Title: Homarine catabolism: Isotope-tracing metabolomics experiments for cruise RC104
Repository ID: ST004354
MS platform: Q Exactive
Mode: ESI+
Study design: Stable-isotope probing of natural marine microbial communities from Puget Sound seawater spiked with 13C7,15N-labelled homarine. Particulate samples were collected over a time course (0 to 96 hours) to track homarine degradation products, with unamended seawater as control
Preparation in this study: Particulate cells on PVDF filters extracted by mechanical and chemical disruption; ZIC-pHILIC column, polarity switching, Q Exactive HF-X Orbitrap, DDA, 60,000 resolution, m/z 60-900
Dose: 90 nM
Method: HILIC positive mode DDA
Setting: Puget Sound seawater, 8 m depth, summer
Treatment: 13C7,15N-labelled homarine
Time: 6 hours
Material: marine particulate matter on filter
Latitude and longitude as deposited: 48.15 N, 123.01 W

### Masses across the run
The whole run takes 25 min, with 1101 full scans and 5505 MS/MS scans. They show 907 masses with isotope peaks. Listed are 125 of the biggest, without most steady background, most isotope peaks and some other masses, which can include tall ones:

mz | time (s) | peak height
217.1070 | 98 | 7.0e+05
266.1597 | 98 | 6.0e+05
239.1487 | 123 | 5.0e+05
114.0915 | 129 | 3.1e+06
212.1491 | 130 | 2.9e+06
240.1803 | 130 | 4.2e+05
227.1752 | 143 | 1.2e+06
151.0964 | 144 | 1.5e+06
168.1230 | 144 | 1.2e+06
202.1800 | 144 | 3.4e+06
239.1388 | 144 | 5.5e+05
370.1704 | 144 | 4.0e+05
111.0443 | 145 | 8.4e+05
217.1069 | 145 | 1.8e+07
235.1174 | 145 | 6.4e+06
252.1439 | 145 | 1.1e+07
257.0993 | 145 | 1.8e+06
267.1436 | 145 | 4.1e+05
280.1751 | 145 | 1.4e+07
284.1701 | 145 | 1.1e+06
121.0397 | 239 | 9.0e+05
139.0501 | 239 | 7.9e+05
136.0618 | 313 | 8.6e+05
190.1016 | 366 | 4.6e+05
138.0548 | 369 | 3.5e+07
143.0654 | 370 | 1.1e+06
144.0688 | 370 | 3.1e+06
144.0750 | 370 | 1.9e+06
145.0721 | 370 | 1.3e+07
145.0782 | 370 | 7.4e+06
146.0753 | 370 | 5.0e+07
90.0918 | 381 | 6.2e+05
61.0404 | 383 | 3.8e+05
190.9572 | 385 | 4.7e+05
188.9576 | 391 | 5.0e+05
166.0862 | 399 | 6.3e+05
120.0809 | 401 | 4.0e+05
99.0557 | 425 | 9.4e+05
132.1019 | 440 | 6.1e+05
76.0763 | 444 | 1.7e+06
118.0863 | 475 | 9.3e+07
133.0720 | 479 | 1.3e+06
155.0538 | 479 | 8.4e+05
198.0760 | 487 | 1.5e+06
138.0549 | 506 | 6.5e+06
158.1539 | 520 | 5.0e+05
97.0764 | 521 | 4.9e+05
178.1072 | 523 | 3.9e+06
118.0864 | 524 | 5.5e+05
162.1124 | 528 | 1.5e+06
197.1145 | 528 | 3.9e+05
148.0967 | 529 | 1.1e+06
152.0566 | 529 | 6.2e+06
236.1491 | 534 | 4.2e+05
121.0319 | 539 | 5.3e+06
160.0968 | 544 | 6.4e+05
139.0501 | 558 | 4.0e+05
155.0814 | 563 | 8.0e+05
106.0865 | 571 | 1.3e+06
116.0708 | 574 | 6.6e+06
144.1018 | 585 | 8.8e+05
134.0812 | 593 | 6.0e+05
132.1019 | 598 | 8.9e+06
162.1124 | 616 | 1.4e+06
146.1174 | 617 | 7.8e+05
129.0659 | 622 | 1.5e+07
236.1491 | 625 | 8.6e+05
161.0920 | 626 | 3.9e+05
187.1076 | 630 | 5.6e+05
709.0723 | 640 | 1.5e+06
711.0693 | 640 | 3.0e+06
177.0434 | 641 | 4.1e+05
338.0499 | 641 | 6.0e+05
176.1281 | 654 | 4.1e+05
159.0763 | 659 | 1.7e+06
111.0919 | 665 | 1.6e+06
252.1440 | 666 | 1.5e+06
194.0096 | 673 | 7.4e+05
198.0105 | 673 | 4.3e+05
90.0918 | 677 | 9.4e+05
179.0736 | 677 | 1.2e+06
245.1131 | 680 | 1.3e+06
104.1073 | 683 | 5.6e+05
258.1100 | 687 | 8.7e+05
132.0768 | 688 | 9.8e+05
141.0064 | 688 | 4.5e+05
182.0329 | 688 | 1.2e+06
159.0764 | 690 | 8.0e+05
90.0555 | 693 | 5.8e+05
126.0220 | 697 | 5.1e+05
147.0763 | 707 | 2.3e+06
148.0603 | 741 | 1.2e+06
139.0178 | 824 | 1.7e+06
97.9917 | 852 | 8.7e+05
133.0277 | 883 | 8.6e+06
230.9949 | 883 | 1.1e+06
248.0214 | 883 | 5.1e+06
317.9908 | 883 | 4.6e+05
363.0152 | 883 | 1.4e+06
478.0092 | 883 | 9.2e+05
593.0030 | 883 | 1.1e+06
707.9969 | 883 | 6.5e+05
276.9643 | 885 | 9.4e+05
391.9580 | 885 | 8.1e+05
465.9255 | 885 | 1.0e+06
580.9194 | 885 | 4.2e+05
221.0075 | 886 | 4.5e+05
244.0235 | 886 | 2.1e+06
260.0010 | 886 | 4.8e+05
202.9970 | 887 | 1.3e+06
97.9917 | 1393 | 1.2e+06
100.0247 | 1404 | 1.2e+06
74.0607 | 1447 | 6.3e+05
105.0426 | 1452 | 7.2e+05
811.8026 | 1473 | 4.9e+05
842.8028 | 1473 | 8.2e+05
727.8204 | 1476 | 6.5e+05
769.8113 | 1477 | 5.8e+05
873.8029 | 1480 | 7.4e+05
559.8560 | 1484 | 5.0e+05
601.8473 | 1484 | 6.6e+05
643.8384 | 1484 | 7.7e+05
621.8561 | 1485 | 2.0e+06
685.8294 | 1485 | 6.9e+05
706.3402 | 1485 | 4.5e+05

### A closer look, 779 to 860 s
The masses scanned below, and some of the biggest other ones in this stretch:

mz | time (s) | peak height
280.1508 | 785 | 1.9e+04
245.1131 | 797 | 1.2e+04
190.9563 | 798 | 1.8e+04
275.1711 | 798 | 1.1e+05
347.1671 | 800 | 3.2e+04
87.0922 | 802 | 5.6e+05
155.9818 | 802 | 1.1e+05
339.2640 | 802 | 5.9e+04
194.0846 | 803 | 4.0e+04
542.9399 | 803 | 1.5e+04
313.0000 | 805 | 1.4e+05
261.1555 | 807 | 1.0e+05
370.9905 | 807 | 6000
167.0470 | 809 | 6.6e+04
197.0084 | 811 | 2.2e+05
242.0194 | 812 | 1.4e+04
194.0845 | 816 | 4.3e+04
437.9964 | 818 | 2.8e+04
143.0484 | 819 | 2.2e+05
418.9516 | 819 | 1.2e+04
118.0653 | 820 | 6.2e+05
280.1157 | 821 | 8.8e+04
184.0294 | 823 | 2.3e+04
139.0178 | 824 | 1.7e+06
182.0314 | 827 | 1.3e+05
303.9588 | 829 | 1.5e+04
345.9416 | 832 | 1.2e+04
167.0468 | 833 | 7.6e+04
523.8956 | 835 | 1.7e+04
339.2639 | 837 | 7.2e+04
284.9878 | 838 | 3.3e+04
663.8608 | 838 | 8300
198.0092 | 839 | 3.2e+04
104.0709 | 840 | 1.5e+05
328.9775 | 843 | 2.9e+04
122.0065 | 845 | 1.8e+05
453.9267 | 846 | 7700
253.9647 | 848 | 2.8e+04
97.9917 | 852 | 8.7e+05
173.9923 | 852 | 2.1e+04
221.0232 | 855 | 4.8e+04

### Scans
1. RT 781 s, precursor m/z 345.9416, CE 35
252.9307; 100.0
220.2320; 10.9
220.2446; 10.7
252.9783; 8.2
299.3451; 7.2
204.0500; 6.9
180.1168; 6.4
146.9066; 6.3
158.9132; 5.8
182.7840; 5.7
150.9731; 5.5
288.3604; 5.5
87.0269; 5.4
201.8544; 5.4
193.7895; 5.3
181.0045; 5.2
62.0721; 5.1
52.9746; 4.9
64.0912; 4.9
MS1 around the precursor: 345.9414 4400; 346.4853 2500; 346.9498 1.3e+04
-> Reads as inorganic or metal-containing ion. This scan alone may not settle the call. Estimated probability 0.78.

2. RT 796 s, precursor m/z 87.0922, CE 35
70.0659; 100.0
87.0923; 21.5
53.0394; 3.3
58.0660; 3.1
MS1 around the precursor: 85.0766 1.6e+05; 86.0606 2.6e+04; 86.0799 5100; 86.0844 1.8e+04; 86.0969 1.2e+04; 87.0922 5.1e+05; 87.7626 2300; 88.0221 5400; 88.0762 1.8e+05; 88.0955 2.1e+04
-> Likely formula C4H10N2 ([M+H]+, ion C4H11N2+). Estimated probability 0.85.
Possible structures for C4H10N2 [M+H]+ (probability): 2-methylprop-1-ene-1,1-diamine, CC(C)=C(N)N (0.11) | 1-imino-2-methylpropan-2-amine, CC(C)(N)C=N (0.04) | but-3-ene-1,1-diamine, C=CCC(N)N (0.04) | 2-(methylideneamino)propan-2-amine, C=NC(C)(C)N (0.04) | pyrrolidin-3-amine, NC1CCNC1 (0.03) | none of these (0.74)
Fragment ions: m/z 70.0659 C4H8N+ (loss of NH3) | m/z 87.0923 precursor

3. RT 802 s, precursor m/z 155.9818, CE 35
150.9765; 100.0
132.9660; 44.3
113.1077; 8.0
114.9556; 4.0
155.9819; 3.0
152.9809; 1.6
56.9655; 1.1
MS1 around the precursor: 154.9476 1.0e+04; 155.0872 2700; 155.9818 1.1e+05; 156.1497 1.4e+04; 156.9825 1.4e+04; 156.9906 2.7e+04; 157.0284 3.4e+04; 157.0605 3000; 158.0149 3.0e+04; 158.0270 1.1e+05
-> Reads as inorganic or metal-containing ion. Estimated probability 0.80.

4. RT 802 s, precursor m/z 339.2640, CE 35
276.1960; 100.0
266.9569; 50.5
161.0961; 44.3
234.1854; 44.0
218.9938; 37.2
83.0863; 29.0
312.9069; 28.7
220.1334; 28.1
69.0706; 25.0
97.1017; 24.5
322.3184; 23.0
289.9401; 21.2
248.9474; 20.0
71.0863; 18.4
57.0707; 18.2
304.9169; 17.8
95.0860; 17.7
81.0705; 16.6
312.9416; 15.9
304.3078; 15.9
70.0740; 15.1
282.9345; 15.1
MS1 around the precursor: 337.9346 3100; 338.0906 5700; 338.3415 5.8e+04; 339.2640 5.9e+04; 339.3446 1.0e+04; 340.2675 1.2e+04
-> Ion formula probably C19H35N2O3+. Estimated probability 0.56.
Fragment ions: m/z 57.0707 C4H9+ | m/z 69.0706 C5H9+ | m/z 71.0863 C5H11+ | m/z 81.0705 C6H9+ | m/z 83.0863 C6H11+ | m/z 95.0860 C7H11+ | m/z 97.1017 C7H13+ | m/z 161.0961 C11H13O+ | m/z 234.1854 C15H24NO+ | m/z 276.1960 C17H26NO2+

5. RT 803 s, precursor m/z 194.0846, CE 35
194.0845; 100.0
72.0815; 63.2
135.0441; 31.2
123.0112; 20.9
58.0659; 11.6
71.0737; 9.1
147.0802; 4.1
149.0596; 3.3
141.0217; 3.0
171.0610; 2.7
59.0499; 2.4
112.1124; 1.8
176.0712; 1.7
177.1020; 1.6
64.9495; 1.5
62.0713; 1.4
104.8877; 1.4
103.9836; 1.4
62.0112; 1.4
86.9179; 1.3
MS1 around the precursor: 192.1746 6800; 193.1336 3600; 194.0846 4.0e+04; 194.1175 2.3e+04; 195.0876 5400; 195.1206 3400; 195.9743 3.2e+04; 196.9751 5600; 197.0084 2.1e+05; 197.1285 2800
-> Ion formula probably C7H16NO3S+. Estimated probability 0.77.
Fragment ions: m/z 58.0659 C3H8N+ | m/z 72.0815 C4H10N+ | m/z 123.0112 C3H7O3S+ (loss of C4H9N) | m/z 194.0845 precursor

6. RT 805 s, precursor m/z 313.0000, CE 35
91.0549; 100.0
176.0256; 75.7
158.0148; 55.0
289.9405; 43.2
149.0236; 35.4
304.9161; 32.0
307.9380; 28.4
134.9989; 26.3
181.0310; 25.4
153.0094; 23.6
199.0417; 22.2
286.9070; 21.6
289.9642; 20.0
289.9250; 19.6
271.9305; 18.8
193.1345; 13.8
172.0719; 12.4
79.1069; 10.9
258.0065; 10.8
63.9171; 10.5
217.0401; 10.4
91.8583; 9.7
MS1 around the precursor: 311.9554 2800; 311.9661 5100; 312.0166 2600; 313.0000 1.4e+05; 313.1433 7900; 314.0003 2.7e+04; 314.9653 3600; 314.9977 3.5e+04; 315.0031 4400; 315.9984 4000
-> Low-mass fragments fit 91.0549 C7H7+. Often a marker: 91.0549 (benzyl or tropylium); isomers are possible.

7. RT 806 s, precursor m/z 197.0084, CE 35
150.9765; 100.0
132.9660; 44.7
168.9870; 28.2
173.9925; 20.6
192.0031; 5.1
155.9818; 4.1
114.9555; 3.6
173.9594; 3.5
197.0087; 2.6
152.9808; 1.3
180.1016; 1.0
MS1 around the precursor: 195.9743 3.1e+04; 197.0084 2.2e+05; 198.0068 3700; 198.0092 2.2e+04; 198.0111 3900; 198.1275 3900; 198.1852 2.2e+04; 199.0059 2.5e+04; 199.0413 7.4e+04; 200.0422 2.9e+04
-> Reads as inorganic or metal-containing ion. Estimated probability 0.80.

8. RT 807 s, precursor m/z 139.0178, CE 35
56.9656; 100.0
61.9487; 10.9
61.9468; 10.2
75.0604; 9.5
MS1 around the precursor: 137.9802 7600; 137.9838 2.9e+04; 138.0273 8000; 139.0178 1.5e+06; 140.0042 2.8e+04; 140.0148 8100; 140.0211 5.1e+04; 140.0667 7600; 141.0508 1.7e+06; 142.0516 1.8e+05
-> Reads as inorganic or metal-containing ion. Estimated probability 0.65.

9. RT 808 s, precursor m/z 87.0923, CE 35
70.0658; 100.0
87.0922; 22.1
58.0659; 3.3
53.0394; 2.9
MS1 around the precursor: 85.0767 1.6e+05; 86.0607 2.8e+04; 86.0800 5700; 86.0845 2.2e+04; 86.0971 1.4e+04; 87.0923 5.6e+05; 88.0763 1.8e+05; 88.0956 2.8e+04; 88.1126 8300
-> Likely formula C4H10N2 ([M+H]+, ion C4H11N2+). Estimated probability 0.85.
Possible structures for C4H10N2 [M+H]+ (probability): 2-methylprop-1-ene-1,1-diamine, CC(C)=C(N)N (0.11) | 1-imino-2-methylpropan-2-amine, CC(C)(N)C=N (0.04) | but-3-ene-1,1-diamine, C=CCC(N)N (0.04) | 2-(methylideneamino)propan-2-amine, C=NC(C)(C)N (0.04) | pyrrolidin-3-amine, NC1CCNC1 (0.03) | none of these (0.74)
Fragment ions: m/z 70.0658 C4H8N+ (loss of NH3) | m/z 87.0922 precursor

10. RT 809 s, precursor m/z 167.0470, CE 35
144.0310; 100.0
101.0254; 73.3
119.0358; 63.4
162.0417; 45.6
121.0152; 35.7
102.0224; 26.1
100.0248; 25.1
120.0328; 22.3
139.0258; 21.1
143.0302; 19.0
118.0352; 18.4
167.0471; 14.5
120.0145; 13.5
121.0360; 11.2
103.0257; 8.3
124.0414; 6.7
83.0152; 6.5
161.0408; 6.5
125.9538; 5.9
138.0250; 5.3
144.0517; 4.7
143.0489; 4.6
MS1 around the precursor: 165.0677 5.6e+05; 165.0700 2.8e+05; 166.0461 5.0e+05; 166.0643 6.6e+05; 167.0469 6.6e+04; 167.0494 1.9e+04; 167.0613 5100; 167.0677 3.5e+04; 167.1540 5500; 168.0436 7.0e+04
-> Not annotated. The spectrum may be mixed.

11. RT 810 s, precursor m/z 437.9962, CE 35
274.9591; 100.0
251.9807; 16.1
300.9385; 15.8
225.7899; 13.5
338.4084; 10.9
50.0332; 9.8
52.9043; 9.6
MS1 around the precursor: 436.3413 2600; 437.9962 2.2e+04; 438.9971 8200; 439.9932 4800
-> Reads as inorganic or metal-containing ion. Estimated probability 0.65.

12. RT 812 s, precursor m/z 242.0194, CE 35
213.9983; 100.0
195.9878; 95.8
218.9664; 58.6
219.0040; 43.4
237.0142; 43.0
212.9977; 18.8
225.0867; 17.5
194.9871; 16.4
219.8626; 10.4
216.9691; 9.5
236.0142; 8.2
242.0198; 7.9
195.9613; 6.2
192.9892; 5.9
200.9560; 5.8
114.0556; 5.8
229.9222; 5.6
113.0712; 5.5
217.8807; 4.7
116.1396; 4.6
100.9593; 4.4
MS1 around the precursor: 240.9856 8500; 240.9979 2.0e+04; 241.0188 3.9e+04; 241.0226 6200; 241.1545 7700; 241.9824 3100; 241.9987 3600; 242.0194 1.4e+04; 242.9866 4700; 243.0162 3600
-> No confident match or formula.

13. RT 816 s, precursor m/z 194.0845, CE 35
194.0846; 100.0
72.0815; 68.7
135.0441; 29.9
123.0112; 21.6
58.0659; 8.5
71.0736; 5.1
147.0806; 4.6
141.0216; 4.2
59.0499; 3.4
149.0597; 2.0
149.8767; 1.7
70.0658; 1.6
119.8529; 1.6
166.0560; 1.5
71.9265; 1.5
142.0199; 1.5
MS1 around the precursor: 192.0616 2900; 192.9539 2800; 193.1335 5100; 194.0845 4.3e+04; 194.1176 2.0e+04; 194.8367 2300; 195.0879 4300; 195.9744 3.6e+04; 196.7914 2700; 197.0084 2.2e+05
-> Ion formula probably C7H16NO3S+. Estimated probability 0.77.
Fragment ions: m/z 58.0659 C3H8N+ | m/z 59.0499 C3H7O+ | m/z 72.0815 C4H10N+ | m/z 123.0112 C3H7O3S+ (loss of C4H9N) | m/z 194.0846 precursor

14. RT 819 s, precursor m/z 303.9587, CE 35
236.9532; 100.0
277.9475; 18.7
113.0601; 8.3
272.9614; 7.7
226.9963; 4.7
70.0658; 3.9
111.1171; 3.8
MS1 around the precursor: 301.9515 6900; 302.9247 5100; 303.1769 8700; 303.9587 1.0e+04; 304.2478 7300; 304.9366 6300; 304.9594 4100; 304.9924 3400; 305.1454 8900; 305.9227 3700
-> Reads as inorganic or metal-containing ion. Estimated probability 0.80.

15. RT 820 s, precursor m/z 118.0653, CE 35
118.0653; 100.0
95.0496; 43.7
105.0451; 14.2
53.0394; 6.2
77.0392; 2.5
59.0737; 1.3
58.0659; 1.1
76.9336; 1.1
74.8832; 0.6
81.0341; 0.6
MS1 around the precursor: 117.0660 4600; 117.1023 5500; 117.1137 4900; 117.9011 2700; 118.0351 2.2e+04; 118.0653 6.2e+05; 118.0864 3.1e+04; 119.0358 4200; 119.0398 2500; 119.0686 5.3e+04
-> Ion formula probably C8H8N+.

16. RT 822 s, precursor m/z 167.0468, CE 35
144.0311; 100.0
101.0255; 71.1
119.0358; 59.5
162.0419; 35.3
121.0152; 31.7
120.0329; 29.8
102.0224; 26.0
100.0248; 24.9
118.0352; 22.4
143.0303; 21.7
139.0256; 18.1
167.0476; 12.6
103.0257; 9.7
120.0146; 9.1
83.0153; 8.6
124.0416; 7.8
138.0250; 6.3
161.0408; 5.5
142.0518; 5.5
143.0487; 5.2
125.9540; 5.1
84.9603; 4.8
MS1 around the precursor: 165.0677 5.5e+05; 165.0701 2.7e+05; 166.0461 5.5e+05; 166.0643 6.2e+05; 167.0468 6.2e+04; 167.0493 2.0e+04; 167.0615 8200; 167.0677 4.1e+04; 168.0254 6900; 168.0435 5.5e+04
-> No confident match or formula. The spectrum may be mixed.

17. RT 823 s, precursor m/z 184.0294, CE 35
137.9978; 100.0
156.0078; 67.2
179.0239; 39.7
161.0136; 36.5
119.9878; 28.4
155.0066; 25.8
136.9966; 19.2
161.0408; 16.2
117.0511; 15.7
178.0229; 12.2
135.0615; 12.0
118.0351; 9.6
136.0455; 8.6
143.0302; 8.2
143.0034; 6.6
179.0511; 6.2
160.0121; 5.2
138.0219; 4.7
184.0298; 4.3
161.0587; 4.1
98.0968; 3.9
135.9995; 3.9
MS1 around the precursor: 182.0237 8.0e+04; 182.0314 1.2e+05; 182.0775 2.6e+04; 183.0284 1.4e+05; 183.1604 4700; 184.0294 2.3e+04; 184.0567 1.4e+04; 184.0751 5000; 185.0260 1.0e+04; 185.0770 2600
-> Likely iron adduct ion: FeC6H12N2O+. Estimated probability 0.80.

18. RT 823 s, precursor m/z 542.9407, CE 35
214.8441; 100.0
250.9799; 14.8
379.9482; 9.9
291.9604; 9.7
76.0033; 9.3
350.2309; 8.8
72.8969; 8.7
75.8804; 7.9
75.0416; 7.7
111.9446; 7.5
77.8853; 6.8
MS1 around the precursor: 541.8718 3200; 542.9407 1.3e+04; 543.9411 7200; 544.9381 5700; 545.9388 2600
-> Reads as inorganic or metal-containing ion. Estimated probability 0.65.

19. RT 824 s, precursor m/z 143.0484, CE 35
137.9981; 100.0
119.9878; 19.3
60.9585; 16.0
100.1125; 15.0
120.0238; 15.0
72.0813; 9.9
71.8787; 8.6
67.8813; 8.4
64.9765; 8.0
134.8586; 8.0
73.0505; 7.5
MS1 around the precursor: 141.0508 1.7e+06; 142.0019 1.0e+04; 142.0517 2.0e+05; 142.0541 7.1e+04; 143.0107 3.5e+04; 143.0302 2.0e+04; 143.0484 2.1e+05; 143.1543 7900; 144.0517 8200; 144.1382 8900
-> No confident match or formula.

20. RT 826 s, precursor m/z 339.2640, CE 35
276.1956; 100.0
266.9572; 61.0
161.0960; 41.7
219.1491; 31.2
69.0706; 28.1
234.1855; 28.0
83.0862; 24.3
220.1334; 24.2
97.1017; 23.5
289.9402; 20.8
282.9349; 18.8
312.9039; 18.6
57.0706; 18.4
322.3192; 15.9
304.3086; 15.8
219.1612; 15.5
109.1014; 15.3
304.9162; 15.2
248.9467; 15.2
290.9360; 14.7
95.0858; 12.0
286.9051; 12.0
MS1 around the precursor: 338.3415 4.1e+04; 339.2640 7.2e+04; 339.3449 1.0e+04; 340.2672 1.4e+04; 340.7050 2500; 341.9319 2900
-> Low-mass fragments fit 109.1014 C8H13+, 97.1017 C7H13+, 95.0858 C7H11+, 83.0862 C6H11+.

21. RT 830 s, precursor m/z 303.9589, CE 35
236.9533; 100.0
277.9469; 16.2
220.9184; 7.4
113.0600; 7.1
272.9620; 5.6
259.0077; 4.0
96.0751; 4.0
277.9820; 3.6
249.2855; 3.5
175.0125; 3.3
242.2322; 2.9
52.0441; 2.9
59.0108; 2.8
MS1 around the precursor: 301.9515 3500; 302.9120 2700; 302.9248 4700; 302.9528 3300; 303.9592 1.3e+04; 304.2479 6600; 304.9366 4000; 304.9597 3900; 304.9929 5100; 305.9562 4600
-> Reads as inorganic or metal-containing ion. Estimated probability 0.80.

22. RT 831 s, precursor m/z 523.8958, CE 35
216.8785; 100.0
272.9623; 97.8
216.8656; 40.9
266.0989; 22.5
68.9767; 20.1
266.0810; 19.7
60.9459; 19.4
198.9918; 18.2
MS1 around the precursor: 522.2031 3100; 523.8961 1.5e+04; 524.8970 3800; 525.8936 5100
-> Reads as inorganic or metal-containing ion. Estimated probability 0.65.

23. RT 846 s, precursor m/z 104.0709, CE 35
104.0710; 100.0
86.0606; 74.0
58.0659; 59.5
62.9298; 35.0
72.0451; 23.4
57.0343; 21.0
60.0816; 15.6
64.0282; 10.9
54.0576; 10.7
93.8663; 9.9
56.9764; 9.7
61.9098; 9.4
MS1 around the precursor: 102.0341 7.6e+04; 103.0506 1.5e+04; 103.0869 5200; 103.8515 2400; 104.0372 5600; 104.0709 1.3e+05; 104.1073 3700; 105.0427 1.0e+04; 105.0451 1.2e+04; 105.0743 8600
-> Likely formula C4H9NO2 ([M+H]+, ion C4H10NO2+). Estimated probability 0.97. Likely class: Carboxylic acids and derivatives.
Possible structures for C4H9NO2 [M+H]+ (probability): 3-aminoisobutanoic acid, CC(CN)C(=O)O (0.46) | none of these (0.54)
Fragment ions: m/z 57.0343 C3H5O+ (loss of CH5NO) | m/z 58.0659 C3H8N+ (loss of CH2O2) | m/z 60.0816 C3H10N+ (loss of CO2) | m/z 72.0451 C3H6NO+ (loss of CH4O) | m/z 86.0606 C4H8NO+ (loss of H2O) | m/z 104.0710 precursor

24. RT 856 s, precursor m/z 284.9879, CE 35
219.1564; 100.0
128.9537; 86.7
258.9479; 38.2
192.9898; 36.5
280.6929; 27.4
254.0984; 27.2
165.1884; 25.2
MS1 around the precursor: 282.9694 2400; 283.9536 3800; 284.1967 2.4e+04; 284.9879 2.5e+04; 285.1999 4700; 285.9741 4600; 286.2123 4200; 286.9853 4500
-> Reads as inorganic or metal-containing ion. This scan alone may not settle the call. Estimated probability 0.78.

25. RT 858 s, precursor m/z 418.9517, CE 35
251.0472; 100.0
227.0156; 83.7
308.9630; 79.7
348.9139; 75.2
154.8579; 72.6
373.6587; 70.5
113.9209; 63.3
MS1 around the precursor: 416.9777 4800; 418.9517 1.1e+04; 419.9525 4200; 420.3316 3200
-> Reads as inorganic or metal-containing ion. Estimated probability 0.65.

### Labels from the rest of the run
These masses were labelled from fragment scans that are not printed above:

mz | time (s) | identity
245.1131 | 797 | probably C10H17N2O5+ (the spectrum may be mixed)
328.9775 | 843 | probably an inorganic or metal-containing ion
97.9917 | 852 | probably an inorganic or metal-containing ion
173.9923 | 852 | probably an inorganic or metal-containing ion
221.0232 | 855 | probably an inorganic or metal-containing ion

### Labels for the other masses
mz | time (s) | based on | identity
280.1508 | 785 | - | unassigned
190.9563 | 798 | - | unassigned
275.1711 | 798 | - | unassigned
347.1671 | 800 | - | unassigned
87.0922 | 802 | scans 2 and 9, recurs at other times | probably C4H10N2 [M+H]+ (perhaps background, or a peak's tail)
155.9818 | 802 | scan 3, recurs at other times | probably an inorganic or metal-containing ion (perhaps background, or a peak's tail)
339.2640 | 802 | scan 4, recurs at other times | tentatively C19H35N2O3+ (perhaps background, or a peak's tail)
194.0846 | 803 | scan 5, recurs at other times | tentatively C7H16NO3S+ (perhaps background, or a peak's tail)
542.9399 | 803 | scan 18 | probably an inorganic or metal-containing ion
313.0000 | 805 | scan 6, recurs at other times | unassigned (perhaps background, or a peak's tail)
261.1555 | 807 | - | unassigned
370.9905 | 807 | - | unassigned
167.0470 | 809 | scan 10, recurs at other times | unassigned (perhaps background, or a peak's tail)
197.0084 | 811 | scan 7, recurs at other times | probably an inorganic or metal-containing ion (perhaps background, or a peak's tail)
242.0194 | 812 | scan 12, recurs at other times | unassigned (perhaps background, or a peak's tail)
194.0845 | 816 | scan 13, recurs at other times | tentatively C7H16NO3S+ (perhaps background, or a peak's tail)
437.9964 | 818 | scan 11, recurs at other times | probably an inorganic or metal-containing ion (perhaps background, or a peak's tail)
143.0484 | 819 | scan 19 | unassigned
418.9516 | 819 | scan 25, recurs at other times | probably an inorganic or metal-containing ion (perhaps background, or a peak's tail)
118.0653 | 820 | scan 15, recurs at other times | tentatively C8H8N+ (perhaps background, or a peak's tail)
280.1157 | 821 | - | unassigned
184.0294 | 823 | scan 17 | probably an iron adduct ion
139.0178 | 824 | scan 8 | probably an inorganic or metal-containing ion
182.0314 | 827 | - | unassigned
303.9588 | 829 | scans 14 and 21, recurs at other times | probably an inorganic or metal-containing ion (perhaps background, or a peak's tail)
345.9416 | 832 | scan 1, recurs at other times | probably an inorganic or metal-containing ion (perhaps background, or a peak's tail)
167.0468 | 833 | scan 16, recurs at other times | unassigned (perhaps background, or a peak's tail)
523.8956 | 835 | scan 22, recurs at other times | probably an inorganic or metal-containing ion (perhaps background, or a peak's tail)
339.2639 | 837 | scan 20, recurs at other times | unassigned (perhaps background, or a peak's tail)
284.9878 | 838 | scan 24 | probably an inorganic or metal-containing ion
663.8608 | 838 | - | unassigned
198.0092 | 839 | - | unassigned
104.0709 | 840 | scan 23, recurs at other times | probably C4H9NO2 [M+H]+ (perhaps background, or a peak's tail)
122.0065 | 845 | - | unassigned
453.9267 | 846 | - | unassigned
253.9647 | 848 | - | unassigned